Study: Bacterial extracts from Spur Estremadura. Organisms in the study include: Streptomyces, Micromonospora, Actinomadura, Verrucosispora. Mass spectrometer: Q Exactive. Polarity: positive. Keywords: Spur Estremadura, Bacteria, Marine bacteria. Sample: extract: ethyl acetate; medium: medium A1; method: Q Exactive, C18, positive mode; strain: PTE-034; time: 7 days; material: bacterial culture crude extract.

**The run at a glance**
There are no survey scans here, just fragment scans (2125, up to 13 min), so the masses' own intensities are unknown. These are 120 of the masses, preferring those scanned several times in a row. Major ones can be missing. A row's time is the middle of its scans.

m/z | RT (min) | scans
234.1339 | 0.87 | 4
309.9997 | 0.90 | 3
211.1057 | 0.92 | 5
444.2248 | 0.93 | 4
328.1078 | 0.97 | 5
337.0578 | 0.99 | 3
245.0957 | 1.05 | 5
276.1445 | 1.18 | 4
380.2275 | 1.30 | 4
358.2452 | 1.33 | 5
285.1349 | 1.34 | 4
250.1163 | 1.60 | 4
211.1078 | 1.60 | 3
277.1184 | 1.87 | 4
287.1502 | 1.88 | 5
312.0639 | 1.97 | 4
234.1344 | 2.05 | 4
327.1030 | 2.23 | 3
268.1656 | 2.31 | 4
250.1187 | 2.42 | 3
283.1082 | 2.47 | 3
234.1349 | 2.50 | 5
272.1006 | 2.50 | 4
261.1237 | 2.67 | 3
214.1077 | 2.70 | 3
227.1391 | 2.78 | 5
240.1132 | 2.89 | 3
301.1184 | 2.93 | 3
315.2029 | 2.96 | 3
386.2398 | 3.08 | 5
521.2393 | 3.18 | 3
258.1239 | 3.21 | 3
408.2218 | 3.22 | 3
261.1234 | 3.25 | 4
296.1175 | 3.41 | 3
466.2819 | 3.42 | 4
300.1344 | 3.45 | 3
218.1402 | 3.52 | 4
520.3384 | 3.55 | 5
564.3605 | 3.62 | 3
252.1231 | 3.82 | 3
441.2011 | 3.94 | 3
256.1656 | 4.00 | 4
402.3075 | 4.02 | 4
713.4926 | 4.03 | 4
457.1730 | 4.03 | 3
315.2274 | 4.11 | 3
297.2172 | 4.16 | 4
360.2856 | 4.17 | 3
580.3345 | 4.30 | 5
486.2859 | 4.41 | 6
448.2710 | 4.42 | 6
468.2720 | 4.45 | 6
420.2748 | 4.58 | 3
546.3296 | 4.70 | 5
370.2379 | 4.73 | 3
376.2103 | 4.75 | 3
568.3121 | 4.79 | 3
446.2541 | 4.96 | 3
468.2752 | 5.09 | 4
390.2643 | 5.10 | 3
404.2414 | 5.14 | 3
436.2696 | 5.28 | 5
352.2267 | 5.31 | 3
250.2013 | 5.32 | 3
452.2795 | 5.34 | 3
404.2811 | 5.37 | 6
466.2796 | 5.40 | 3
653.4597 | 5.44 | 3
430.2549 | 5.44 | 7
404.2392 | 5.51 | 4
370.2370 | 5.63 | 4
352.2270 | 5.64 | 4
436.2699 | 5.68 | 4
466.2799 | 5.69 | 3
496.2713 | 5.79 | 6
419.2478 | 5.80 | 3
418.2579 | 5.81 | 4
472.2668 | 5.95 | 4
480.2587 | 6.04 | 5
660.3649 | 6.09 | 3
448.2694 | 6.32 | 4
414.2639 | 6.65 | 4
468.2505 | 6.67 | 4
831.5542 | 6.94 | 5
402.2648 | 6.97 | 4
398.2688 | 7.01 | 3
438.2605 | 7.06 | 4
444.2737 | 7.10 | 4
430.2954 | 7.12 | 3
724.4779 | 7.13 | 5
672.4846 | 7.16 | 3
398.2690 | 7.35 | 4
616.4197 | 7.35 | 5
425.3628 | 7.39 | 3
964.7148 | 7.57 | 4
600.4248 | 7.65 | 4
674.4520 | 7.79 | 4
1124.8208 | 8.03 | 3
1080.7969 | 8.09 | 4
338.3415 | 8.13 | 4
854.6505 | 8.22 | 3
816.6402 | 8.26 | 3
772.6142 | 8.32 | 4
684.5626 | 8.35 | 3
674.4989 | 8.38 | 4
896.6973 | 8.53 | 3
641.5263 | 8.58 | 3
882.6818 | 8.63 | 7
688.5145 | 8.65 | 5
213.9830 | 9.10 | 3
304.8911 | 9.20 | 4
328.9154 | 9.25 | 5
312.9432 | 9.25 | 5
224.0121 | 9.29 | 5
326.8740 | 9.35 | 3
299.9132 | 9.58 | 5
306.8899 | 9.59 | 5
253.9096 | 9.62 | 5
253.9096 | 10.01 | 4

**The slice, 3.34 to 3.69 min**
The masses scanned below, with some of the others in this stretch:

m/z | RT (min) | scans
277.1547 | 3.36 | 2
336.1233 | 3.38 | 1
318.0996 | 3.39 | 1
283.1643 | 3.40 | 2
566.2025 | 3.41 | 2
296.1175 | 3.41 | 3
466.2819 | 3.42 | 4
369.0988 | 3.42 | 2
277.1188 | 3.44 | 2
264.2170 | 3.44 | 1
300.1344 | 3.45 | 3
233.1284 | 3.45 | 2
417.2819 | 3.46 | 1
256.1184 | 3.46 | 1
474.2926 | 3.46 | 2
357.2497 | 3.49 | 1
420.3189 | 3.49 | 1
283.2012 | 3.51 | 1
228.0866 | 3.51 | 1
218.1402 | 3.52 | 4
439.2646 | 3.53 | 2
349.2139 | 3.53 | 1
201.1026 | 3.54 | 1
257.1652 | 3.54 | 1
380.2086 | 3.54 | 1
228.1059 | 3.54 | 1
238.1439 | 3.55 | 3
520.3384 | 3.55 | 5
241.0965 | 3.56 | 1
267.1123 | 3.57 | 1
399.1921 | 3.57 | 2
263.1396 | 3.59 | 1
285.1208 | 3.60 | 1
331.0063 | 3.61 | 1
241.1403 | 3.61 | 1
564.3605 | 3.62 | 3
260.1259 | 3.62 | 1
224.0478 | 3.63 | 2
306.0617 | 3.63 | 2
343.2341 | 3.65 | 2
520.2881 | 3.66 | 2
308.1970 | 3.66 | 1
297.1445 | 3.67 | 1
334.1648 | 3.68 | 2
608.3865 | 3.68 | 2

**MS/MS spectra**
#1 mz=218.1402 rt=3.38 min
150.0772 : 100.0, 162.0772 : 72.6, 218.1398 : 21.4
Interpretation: [M+H]+ of C11H15N5; best candidate, uncertain: 9-methyl-N-(3-methylbut-2-enyl)purin-6-amine, CC(C)=CCNc1ncnc2c1ncn2C.
Peak formulas, by exact mass:
  150.0772 C6H8N5+ loss of C5H8
  162.0772 C7H8N5+ loss of C4H8
  218.1398 C11H16N5+ (precursor)
Candidates for C11H15N5 [M+H]+, with the chance of each:
  9-methyl-N-(3-methylbut-2-enyl)purin-6-amine, CC(C)=CCNc1ncnc2c1ncn2C: 51%
  CC(C)=CCNc1ncnc2c1cnn2C: 7%
  7-methyl-N-(3-methylbut-2-enyl)purin-6-amine, CC(C)=CCNc1ncnc2ncn(C)c12: 7%
  none of these: 35%

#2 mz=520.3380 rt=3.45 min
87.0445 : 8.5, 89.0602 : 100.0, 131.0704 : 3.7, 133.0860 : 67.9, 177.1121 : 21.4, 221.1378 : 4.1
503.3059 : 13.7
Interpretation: Fragments with one fitting formula: 89.0602 C4H9O2+, 87.0445 C4H7O2+. Tentative formulas, best first: C28H46N3O6+, score 0.18; C26H51NO7P+, score 0.18. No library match.

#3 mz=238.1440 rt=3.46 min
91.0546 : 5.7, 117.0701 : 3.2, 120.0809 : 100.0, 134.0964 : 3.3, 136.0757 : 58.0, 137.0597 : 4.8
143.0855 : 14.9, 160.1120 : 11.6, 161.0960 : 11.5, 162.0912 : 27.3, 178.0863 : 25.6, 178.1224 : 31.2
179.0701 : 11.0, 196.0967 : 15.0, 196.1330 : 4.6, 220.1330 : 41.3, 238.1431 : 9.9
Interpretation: The ion is C13H20NO3+. Class: Benzene and substituted derivatives.
Peak formulas, by exact mass:
  91.0546 C7H7+ loss of C6H13NO3
  120.0809 C8H10N+ loss of C5H10O3
  136.0757 C8H10NO+ loss of C5H10O2
  137.0597 C8H9O2+ loss of C5H11NO
  143.0855 C11H11+
  160.1120 C11H14N+ loss of C2H6O3
  161.0960 C11H13O+ loss of C2H7NO2
  162.0912 C10H12NO+ loss of C3H8O2
  178.0863 C10H12NO2+ loss of C3H8O
  178.1224 C11H16NO+ loss of C2H4O2
  179.0701 C10H11O3+ loss of C3H9N
  196.0967 C10H14NO3+ loss of C3H6
  196.1330 C11H18NO2+ loss of C2H2O
  220.1330 C13H18NO2+ loss of H2O
  238.1431 C13H20NO3+ (precursor)

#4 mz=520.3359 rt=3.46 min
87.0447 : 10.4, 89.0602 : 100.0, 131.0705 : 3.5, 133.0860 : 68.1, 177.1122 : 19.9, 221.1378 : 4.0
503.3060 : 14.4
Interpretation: Putatively undecaethylene glycol (C22H46O12, [M+NH4]+): OCCOCCOCCOCCOCCOCCOCCOCCOCCOCCOCCO A positional isomer or stereoisomer could give the same spectrum. Compound class: Organooxygen compounds.
Peak formulas, by exact mass:
  87.0447 C4H7O2+
  89.0602 C4H9O2+
  131.0705 C6H11O3+
  133.0860 C6H13O3+
  177.1122 C8H17O4+
  221.1378 C10H21O5+
  503.3060 C22H47O12+ loss of NH3

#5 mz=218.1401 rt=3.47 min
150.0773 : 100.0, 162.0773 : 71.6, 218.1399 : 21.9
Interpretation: [M+H]+ of C11H15N5; best candidate, uncertain: 9-methyl-N-(3-methylbut-2-enyl)purin-6-amine, CC(C)=CCNc1ncnc2c1ncn2C.
Peak formulas, by exact mass:
  150.0773 C6H8N5+ loss of C5H8
  162.0773 C7H8N5+ loss of C4H8
  218.1399 C11H16N5+ (precursor)
Candidates for C11H15N5 [M+H]+, with the chance of each:
  9-methyl-N-(3-methylbut-2-enyl)purin-6-amine, CC(C)=CCNc1ncnc2c1ncn2C: 51%
  CC(C)=CCNc1ncnc2c1cnn2C: 7%
  7-methyl-N-(3-methylbut-2-enyl)purin-6-amine, CC(C)=CCNc1ncnc2ncn(C)c12: 7%
  none of these: 35%

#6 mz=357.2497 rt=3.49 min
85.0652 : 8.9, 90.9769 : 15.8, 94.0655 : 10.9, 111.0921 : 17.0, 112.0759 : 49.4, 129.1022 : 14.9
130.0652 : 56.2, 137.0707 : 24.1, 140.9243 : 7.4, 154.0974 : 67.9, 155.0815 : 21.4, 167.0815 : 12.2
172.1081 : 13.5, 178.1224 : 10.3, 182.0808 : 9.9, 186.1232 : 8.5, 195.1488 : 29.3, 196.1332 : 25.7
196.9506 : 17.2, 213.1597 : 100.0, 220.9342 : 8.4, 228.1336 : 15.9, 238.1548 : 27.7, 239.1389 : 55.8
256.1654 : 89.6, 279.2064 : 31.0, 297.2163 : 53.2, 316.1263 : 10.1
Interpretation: C17H33N4O4+; most likely C17H32N4O4 as [M+H]+. No structure assigned.
Peak formulas, by exact mass:
  85.0652 C5H9O+
  94.0655 C6H8N+
  111.0921 C6H11N2+
  112.0759 C6H10NO+
  129.1022 C6H13N2O+
  130.0652 C9H8N+
  137.0707 C7H9N2O+
  154.0974 C7H12N3O+
  155.0815 C7H11N2O2+
  167.0815 C8H11N2O2+ loss of C9H22N2O2
  172.1081 C7H14N3O2+ loss of C10H19NO2
  178.1224 C11H16NO+ loss of C6H17N3O3
  182.0808 C9H12NO3+ loss of C8H21N3O
  186.1232 C8H16N3O2+ loss of C9H17NO2
  195.1488 C11H19N2O+ loss of C6H14N2O3
  196.1332 C11H18NO2+ loss of C6H15N3O2
  213.1597 C11H21N2O2+ loss of C6H12N2O2
  228.1336 C10H18N3O3+ loss of C7H15NO
  238.1548 C12H20N3O2+ loss of C5H13NO2
  239.1389 C12H19N2O3+ loss of C5H14N2O
  256.1654 C12H22N3O3+ loss of C5H11NO
  279.2064 C16H27N2O2+ loss of CH6N2O2
  297.2163 C16H29N2O3+ loss of CH4N2O

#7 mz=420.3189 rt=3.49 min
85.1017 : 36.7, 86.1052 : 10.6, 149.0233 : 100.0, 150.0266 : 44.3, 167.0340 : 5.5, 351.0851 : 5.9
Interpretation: C26H43O4+; most likely C26H42O4 as [M+H]+. No structure assigned. The selected precursor is its M+1 isotope peak.

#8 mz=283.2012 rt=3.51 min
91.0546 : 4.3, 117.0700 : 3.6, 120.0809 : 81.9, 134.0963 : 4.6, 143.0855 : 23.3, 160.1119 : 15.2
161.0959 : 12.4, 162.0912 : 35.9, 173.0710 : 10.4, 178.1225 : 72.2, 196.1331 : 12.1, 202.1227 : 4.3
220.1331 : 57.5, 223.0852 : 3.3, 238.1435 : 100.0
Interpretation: Tentative composition C15H27N2O3+.
Peak formulas, by exact mass:
  91.0546 C7H7+ loss of C8H20N2O3
  120.0809 C8H10N+ loss of C7H17NO3
  134.0963 C9H12N+ loss of C6H15NO3
  143.0855 C11H11+
  178.1225 C11H16NO+ loss of C4H11NO2
  196.1331 C11H18NO2+ loss of C4H9NO
  202.1227 C13H16NO+
  220.1331 C13H18NO2+
  238.1435 C13H20NO3+ loss of C2H7N

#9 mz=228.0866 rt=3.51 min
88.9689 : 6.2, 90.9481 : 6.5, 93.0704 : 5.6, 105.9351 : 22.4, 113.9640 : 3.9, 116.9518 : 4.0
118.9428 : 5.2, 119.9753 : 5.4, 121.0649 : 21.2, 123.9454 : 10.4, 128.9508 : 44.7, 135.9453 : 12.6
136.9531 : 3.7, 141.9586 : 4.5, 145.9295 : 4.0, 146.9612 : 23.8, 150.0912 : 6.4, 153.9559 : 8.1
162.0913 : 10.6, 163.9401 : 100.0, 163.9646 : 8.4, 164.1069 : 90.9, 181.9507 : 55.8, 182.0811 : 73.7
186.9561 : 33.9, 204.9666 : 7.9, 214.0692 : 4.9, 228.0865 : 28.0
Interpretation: Precursor loses CH2O2 to 182.0811. Fragments with one fitting formula: 93.0704 C7H9+. No formula scored well. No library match.

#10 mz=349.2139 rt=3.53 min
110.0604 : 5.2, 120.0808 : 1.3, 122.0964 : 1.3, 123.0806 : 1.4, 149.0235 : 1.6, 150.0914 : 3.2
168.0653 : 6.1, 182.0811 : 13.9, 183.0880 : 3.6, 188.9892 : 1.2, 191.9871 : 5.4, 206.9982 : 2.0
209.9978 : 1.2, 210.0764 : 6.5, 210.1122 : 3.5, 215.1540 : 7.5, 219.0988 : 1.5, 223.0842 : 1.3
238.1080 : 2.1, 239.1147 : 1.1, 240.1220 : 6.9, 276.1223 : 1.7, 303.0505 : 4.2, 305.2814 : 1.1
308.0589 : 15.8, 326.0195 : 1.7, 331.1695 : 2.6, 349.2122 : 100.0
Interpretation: Fragments with one fitting formula: 122.0964 C8H12N+, 120.0808 C8H10N+. No formula scored well. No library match.

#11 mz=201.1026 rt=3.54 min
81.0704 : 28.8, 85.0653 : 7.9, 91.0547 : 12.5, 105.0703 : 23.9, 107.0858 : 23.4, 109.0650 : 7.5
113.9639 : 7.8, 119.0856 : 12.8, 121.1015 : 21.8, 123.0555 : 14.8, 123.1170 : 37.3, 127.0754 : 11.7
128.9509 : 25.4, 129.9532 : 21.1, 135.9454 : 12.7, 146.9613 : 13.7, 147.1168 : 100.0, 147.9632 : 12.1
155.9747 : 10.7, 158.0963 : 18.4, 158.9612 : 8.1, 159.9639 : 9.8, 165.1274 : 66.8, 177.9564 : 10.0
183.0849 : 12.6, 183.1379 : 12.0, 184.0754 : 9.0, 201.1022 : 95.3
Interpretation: The ion is C12H13N2O+. This scan alone may not settle the call. Some main peaks are unassigned, so the spectrum may be mixed.

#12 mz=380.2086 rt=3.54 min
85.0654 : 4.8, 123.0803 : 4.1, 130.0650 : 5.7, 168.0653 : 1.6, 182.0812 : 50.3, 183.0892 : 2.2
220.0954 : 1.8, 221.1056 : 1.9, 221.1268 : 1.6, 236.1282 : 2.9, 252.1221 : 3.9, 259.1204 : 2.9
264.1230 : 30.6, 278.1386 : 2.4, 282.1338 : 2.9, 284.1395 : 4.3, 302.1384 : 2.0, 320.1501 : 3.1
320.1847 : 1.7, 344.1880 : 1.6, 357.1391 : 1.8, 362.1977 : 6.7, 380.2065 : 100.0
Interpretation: Tentative composition C20H30NO6+.
Peak formulas, by exact mass:
  85.0654 C5H9O+
  123.0803 C8H11O+
  130.0650 C9H8N+
  182.0812 C9H12NO3+ loss of C11H18O3
  236.1282 C13H18NO3+ loss of C7H12O3
  252.1221 C13H18NO4+ loss of C7H12O2
  264.1230 C14H18NO4+ loss of C6H12O2
  278.1386 C15H20NO4+ loss of C5H10O2
  282.1338 C14H20NO5+ loss of C6H10O
  320.1501 C17H22NO5+ loss of C3H8O
  362.1977 C20H28NO5+ loss of H2O
  380.2065 C20H30NO6+ (precursor)

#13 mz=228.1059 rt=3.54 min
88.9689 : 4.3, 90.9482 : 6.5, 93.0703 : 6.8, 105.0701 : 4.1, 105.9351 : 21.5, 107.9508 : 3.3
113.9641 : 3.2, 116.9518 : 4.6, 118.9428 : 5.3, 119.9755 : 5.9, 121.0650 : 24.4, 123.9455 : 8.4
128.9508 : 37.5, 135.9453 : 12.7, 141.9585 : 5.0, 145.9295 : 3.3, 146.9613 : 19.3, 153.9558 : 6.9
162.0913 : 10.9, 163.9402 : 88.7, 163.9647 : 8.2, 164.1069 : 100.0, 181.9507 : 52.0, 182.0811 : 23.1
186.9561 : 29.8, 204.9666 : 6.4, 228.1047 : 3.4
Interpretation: Tentative composition C11H18NO2S+. Some main peaks are unassigned, so the spectrum may be mixed.

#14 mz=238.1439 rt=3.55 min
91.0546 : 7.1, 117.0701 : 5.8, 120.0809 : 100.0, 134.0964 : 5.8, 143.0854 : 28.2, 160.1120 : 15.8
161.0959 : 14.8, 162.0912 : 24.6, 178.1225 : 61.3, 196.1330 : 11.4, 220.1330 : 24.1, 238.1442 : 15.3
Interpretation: The ion is C13H20NO3+. Class: Benzene and substituted derivatives.
Peak formulas, by exact mass:
  91.0546 C7H7+ loss of C6H13NO3
  117.0701 C9H9+ loss of C4H11NO3
  120.0809 C8H10N+ loss of C5H10O3
  134.0964 C9H12N+ loss of C4H8O3
  143.0854 C11H11+
  160.1120 C11H14N+ loss of C2H6O3
  161.0959 C11H13O+ loss of C2H7NO2
  162.0912 C10H12NO+ loss of C3H8O2
  178.1225 C11H16NO+ loss of C2H4O2
  196.1330 C11H18NO2+ loss of C2H2O
  220.1330 C13H18NO2+ loss of H2O
  238.1442 C13H20NO3+ (precursor)

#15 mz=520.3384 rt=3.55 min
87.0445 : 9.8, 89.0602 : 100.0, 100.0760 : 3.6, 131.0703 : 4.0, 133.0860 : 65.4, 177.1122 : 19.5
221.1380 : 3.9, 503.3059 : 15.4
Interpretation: Fragments with one fitting formula: 89.0602 C4H9O2+, 87.0445 C4H7O2+. Tentative formulas, best first: C26H51NO7P+, score 0.28; C28H46N3O6+, score 0.21. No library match.

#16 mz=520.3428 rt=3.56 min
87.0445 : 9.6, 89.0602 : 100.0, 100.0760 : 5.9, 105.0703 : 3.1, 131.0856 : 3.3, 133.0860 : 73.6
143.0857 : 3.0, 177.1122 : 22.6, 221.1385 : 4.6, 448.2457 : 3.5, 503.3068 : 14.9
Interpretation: Fragments with one fitting formula: 89.0602 C4H9O2+, 87.0445 C4H7O2+. Tentative formulas, best first: C26H51NO7P+, score 0.10. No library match.

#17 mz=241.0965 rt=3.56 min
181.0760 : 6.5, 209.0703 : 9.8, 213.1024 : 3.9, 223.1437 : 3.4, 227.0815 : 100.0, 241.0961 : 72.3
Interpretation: C14H13N2O2+; most likely C14H12N2O2 as [M+H]+. No structure assigned.
Peak formulas, by exact mass:
  181.0760 C12H9N2+ loss of C2H4O2
  209.0703 C13H9N2O+ loss of CH4O
  227.0815 C13H11N2O2+ loss of CH2
  241.0961 C14H13N2O2+ (precursor)
Candidates for C14H12N2O2 [M+H]+, with the chance of each:
  COC(=O)c1cc2c([nH]c3ccccc32)c(C)n1: 38%
  methyl 1-aminopyrrolo[1,2-a]quinoline-2-carboxylate, COC(=O)c1cc2ccc3ccccc3n2c1N: 10%
  methyl 3-methyl-5H-pyrido[4,3-b]indole-4-carboxylate, COC(=O)c1c(C)ncc2c1[nH]c1ccccc12: 8%
  methyl 3-methyl-9H-pyrido[3,4-b]indole-7-carboxylate, COC(=O)c1ccc2c(c1)[nH]c1cnc(C)cc12: 7%
  methyl 2-methyl-9H-pyrido[2,3-b]indole-3-carboxylate, COC(=O)c1cc2c(nc1C)[nH]c1ccccc12: 4%
  none of these: 33%

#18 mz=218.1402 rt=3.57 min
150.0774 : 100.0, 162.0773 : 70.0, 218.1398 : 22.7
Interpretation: [M+H]+ of C11H15N5; best candidate, uncertain: 9-methyl-N-(3-methylbut-2-enyl)purin-6-amine, CC(C)=CCNc1ncnc2c1ncn2C.
Peak formulas, by exact mass:
  150.0774 C6H8N5+ loss of C5H8
  162.0773 C7H8N5+ loss of C4H8
  218.1398 C11H16N5+ (precursor)
Candidates for C11H15N5 [M+H]+, with the chance of each:
  9-methyl-N-(3-methylbut-2-enyl)purin-6-amine, CC(C)=CCNc1ncnc2c1ncn2C: 51%
  CC(C)=CCNc1ncnc2c1cnn2C: 7%
  7-methyl-N-(3-methylbut-2-enyl)purin-6-amine, CC(C)=CCNc1ncnc2ncn(C)c12: 7%
  none of these: 35%

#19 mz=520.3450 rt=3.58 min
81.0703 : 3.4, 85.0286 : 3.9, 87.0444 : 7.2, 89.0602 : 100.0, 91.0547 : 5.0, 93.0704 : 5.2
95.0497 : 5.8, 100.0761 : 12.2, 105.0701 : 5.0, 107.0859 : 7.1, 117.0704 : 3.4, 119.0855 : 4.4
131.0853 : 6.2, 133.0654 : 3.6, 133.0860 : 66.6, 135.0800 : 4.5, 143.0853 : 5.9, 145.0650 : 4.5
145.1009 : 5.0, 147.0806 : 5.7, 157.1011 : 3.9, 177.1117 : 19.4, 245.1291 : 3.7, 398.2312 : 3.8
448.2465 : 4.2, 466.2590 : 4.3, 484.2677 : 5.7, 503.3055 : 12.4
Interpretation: Fragments with one fitting formula: 143.0853 C11H11+, 131.0853 C10H11+, 107.0859 C8H11+, 105.0701 C8H9+, 100.0761 C5H10NO+, 95.0497 C6H7O+, 93.0704 C7H9+, 91.0547 C7H7+, 89.0602 C4H9O2+, 87.0444 C4H7O2+. No formula scored well. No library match.

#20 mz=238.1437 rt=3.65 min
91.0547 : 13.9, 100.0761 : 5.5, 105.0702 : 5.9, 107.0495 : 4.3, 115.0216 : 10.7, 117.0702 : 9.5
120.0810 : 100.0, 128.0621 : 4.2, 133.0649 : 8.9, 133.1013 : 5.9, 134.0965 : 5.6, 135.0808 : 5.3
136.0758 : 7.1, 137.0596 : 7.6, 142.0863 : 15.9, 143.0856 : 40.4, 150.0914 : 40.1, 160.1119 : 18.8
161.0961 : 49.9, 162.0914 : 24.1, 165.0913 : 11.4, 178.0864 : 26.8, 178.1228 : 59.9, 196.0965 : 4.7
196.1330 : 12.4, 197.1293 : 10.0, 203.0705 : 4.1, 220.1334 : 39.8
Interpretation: C13H20NO3+; most likely C13H19NO3 as [M+H]+. No structure assigned. Class: Benzene and substituted derivatives.
Peak formulas, by exact mass:
  91.0547 C7H7+ loss of C6H13NO3
  100.0761 C5H10NO+ loss of C8H10O2
  105.0702 C8H9+ loss of C5H11NO3
  107.0495 C7H7O+ loss of C6H13NO2
  117.0702 C9H9+ loss of C4H11NO3
  120.0810 C8H10N+ loss of C5H10O3
  133.0649 C9H9O+ loss of C4H11NO2
  133.1013 C10H13+ loss of C3H7NO3
  134.0965 C9H12N+ loss of C4H8O3
  135.0808 C9H11O+ loss of C4H9NO2
  136.0758 C8H10NO+ loss of C5H10O2
  137.0596 C8H9O2+ loss of C5H11NO
  142.0863 C7H12NO2+ loss of C6H8O
  143.0856 C11H11+
  150.0914 C9H12NO+ loss of C4H8O2
  160.1119 C11H14N+ loss of C2H6O3
  161.0961 C11H13O+ loss of C2H7NO2
  162.0914 C10H12NO+ loss of C3H8O2
  165.0913 C10H13O2+ loss of C3H7NO
  178.0864 C10H12NO2+ loss of C3H8O
  178.1228 C11H16NO+ loss of C2H4O2
  196.0965 C10H14NO3+ loss of C3H6
  196.1330 C11H18NO2+ loss of C2H2O
  220.1334 C13H18NO2+ loss of H2O
Candidates for C13H19NO3 [M+H]+, with the chance of each:
  CC(=O)NC(Cc1ccccc1)C(O)C(C)O (in silico): 15%
  none of these: 85%

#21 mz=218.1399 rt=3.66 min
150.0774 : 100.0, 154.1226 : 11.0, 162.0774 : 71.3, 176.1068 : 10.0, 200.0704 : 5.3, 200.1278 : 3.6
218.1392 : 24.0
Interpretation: C11H16N5+; most likely C11H15N5 as [M+H]+. No structure assigned.
Peak formulas, by exact mass:
  150.0774 C6H8N5+ loss of C5H8
  162.0774 C7H8N5+ loss of C4H8
  218.1392 C11H16N5+ (precursor)
Candidates for C11H15N5 [M+H]+, with the chance of each:
  9-methyl-N-(3-methylbut-2-enyl)purin-6-amine, CC(C)=CCNc1ncnc2c1ncn2C: 50%
  CC(C)=CCNc1ncnc2c1cnn2C: 7%
  7-methyl-N-(3-methylbut-2-enyl)purin-6-amine, CC(C)=CCNc1ncnc2ncn(C)c12: 7%
  none of these: 36%

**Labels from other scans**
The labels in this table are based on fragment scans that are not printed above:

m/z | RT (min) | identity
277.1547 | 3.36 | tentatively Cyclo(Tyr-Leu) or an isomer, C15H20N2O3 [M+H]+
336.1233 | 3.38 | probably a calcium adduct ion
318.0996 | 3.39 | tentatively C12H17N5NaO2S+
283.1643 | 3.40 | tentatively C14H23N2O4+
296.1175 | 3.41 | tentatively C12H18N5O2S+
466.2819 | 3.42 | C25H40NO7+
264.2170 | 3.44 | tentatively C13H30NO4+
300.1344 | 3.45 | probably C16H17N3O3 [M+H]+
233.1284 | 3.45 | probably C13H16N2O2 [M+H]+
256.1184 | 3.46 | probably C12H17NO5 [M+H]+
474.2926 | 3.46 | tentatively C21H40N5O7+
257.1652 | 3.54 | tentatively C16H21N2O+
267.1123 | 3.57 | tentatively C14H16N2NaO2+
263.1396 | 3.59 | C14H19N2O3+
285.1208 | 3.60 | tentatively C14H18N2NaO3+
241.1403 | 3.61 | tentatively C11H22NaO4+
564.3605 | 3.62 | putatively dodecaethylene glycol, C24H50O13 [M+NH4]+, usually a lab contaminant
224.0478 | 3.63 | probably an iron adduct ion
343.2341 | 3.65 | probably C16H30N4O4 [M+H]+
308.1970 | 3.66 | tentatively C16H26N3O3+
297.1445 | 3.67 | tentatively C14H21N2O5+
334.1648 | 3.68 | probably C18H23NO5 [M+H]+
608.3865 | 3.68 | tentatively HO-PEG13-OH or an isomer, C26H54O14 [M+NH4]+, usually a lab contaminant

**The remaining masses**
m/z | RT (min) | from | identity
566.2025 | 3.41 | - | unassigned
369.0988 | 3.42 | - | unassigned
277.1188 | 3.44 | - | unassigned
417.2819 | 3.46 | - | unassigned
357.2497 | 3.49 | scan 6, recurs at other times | probably C17H32N4O4 [M+H]+ (perhaps background, or a peak's tail)
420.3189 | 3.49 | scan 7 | perhaps an isotope peak of C26H43O4+
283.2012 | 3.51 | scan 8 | tentatively C15H27N2O3+
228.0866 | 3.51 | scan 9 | unassigned
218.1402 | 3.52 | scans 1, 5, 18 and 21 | tentatively 9-methyl-N-(3-methylbut-2-enyl)purin-6-amine, C11H15N5 [M+H]+
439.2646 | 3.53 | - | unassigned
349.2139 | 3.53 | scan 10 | unassigned
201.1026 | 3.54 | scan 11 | probably C12H13N2O+ (the spectrum may be mixed)
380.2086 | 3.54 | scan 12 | tentatively C20H30NO6+
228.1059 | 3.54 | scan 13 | tentatively C11H18NO2S+ (the spectrum may be mixed)
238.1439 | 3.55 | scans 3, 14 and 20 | probably C13H19NO3 [M+H]+
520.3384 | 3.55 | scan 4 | putatively undecaethylene glycol, C22H46O12 [M+NH4]+, usually a lab contaminant
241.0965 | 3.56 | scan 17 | probably C14H12N2O2 [M+H]+
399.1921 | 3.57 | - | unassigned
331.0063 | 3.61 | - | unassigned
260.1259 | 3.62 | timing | probably [M+Na]+ of the molecule that gives 238.1439 (C13H19NO3)
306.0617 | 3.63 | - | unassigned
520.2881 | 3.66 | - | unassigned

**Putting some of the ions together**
- At 3.55 min, 2 masses probably come from one molecule, C13H19NO3: 238.1439 [M+H]+ and 260.1259 [M+Na]+.